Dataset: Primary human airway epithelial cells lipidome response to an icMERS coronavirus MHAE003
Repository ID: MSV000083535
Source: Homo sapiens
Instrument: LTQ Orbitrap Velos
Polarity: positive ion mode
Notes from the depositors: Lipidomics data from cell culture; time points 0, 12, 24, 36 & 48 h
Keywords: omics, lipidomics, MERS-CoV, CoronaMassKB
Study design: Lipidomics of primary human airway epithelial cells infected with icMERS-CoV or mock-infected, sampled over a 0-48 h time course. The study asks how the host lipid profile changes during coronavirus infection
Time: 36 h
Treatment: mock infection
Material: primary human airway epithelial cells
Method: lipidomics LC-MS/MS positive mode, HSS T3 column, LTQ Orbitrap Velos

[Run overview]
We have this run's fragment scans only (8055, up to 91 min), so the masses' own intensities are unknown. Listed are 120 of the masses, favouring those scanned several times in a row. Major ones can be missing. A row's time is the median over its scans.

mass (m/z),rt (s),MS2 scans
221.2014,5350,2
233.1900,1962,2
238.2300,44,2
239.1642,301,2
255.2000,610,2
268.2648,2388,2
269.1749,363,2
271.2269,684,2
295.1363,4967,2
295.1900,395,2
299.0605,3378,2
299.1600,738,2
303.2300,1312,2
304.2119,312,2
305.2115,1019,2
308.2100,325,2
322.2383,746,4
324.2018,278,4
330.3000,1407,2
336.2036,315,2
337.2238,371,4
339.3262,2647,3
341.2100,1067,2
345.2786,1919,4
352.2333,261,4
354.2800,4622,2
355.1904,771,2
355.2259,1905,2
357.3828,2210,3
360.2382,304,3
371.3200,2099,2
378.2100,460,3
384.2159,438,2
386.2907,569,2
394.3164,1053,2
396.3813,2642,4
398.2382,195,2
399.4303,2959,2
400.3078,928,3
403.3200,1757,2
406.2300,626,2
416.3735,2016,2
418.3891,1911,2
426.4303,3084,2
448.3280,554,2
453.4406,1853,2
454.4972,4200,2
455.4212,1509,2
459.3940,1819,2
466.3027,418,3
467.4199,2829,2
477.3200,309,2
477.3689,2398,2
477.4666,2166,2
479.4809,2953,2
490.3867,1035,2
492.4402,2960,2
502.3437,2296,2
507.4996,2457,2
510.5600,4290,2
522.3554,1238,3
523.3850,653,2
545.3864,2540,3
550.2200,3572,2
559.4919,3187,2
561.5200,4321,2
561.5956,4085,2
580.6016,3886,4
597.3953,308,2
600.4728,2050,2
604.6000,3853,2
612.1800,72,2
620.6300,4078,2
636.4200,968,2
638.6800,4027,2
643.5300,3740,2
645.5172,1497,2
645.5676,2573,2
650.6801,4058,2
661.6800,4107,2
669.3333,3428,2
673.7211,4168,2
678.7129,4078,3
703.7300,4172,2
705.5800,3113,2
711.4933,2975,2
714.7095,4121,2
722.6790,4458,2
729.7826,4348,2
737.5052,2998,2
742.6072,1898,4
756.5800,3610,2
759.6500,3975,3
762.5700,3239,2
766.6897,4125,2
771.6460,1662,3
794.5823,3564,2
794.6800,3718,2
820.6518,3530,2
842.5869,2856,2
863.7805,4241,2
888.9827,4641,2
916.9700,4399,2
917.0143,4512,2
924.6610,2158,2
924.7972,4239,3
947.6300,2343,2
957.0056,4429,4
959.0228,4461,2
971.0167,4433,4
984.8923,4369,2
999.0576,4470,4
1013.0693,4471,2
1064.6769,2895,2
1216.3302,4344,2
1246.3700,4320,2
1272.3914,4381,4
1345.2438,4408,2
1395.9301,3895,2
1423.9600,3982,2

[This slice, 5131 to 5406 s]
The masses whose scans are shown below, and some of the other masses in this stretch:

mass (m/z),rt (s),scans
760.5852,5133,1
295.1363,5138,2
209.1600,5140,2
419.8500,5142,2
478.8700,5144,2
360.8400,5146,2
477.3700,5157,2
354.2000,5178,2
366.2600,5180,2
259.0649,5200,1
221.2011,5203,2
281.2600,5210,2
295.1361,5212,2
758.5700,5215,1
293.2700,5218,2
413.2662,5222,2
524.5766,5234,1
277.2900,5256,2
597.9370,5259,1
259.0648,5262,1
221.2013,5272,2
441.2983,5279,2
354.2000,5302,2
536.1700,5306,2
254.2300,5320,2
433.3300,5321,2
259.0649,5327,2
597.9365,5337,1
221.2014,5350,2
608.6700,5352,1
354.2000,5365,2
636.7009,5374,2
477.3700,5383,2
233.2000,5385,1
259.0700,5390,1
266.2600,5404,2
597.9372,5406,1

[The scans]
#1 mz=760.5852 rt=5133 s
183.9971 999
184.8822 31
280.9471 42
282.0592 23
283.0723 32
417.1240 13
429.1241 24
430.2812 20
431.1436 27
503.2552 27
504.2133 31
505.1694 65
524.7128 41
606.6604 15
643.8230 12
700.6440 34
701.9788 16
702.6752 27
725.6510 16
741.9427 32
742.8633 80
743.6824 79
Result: The ion is C42H83NO8P+. This scan alone may not settle the call. Much of the strong signal is not assigned to this ion.

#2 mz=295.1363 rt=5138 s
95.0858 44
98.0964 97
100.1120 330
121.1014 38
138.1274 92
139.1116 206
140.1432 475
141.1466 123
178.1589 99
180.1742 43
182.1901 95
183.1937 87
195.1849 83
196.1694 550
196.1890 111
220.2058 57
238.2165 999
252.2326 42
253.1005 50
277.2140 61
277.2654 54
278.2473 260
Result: Fragments with one fitting formula: 100.1120 C6H14N+, 98.0964 C6H12N+.

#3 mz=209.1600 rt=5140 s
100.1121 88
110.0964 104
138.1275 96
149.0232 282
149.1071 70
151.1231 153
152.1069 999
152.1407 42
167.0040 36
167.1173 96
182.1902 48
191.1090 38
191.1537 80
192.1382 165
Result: No annotation.

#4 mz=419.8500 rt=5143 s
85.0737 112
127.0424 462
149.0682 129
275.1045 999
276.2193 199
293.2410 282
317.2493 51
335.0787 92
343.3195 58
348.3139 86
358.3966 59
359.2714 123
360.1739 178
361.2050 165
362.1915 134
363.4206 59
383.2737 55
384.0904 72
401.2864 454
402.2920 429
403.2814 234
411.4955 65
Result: Likely inorganic or metal-containing ion. This scan alone may not settle the call. Estimated probability 0.78.

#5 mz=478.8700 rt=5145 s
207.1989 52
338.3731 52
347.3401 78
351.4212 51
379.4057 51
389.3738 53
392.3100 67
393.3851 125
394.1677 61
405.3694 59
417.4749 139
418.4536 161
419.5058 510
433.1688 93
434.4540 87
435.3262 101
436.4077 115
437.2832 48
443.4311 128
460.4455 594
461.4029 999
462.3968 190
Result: Likely inorganic or metal-containing ion. This scan alone may not settle the call. Estimated probability 0.78.

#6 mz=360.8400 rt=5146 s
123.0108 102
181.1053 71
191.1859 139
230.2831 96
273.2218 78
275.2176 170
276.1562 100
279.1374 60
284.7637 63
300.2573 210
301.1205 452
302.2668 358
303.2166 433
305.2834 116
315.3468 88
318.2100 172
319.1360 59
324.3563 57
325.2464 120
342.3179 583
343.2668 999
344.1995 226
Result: Likely inorganic or metal-containing ion. This scan alone may not settle the call. Estimated probability 0.78.

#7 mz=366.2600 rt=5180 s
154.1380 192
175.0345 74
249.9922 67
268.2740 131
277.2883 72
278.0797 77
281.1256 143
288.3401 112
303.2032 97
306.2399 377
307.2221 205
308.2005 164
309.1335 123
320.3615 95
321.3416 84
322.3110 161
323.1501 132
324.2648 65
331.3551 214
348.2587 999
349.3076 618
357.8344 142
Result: Mass differences fit C2H4O2 to 306.2399.

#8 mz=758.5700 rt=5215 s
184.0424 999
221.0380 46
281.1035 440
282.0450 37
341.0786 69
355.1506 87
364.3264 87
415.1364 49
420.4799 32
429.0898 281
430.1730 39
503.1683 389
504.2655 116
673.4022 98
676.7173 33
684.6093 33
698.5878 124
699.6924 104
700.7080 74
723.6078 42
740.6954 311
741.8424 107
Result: Ion formula probably C42H81NO8P+.

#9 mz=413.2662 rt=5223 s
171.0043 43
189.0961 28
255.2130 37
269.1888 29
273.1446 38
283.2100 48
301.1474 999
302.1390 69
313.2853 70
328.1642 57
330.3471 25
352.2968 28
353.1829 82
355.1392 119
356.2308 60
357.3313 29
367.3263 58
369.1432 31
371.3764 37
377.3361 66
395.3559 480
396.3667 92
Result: Ion formula probably C24H38NaO4+.

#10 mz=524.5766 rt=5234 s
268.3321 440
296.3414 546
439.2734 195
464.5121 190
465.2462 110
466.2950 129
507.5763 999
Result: Ion formula probably C35H74NO+.

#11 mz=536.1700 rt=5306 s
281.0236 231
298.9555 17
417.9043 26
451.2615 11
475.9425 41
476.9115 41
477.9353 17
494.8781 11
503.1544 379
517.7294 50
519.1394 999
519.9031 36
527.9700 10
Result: Likely siloxane background ion. This scan alone may not settle the call. Estimated probability 0.93.

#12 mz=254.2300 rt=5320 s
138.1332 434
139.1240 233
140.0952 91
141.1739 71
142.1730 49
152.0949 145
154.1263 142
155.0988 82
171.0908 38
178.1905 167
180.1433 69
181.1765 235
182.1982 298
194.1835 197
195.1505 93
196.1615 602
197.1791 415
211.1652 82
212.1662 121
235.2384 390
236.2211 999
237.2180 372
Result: Mass differences fit H2O to 236.2211.

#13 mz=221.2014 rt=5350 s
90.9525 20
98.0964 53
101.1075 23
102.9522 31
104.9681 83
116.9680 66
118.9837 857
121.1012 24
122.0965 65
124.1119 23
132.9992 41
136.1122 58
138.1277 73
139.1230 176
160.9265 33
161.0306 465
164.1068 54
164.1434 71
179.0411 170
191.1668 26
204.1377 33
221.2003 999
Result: Fragments with one fitting formula: 164.1434 C11H18N+, 139.1230 C8H15N2+, 138.1277 C9H16N+, 136.1122 C9H14N+, 122.0965 C8H12N+, 98.0964 C6H12N+.

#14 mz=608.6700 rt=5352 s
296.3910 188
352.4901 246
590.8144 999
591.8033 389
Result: Ion formula probably C41H86NO+. This scan alone may not settle the call.

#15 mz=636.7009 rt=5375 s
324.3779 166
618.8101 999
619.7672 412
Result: Ion formula probably C43H90NO+.

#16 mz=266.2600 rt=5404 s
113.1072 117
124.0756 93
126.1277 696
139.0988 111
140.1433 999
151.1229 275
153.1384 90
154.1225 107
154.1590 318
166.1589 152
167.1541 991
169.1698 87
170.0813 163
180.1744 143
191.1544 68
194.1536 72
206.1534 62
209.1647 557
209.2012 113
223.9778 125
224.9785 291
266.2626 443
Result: Fragments with one fitting formula: 169.1698 C10H21N2+, 167.1541 C10H19N2+, 166.1589 C11H20N+, 154.1590 C10H20N+, 153.1384 C9H17N2+, 151.1229 C9H15N2+, 140.1433 C9H18N+, 126.1277 C8H16N+, 113.1072 C6H13N2+.

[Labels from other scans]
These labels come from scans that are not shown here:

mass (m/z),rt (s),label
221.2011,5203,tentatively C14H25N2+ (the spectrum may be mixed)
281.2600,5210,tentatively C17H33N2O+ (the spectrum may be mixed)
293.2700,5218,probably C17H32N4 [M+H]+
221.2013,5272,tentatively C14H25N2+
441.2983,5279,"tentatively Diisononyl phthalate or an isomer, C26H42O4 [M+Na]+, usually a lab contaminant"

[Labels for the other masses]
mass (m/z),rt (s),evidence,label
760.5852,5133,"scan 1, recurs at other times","probably C42H83NO8P+ (the spectrum may be mixed) (perhaps background, or a peak's tail)"
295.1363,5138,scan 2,unknown
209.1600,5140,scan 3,unknown
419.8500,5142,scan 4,probably an inorganic or metal-containing ion
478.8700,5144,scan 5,probably an inorganic or metal-containing ion
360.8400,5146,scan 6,probably an inorganic or metal-containing ion
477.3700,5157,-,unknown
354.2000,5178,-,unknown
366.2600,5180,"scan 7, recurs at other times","unknown (perhaps background, or a peak's tail)"
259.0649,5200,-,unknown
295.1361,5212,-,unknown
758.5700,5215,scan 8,tentatively C42H81NO8P+
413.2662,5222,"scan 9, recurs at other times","tentatively C24H38NaO4+ (perhaps background, or a peak's tail)"
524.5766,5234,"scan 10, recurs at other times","tentatively C35H74NO+ (perhaps background, or a peak's tail)"
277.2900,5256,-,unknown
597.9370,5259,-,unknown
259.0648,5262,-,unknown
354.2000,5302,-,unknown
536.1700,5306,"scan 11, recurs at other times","probably a siloxane background ion (perhaps background, or a peak's tail)"
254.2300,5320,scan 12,unknown
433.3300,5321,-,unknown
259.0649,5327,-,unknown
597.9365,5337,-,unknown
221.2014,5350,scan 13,unknown
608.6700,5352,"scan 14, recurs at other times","tentatively C41H86NO+ (perhaps background, or a peak's tail)"
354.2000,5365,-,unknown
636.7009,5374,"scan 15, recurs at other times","tentatively C43H90NO+ (perhaps background, or a peak's tail)"
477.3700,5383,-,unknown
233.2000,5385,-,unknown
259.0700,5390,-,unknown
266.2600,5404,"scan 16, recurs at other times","unknown (perhaps background, or a peak's tail)"
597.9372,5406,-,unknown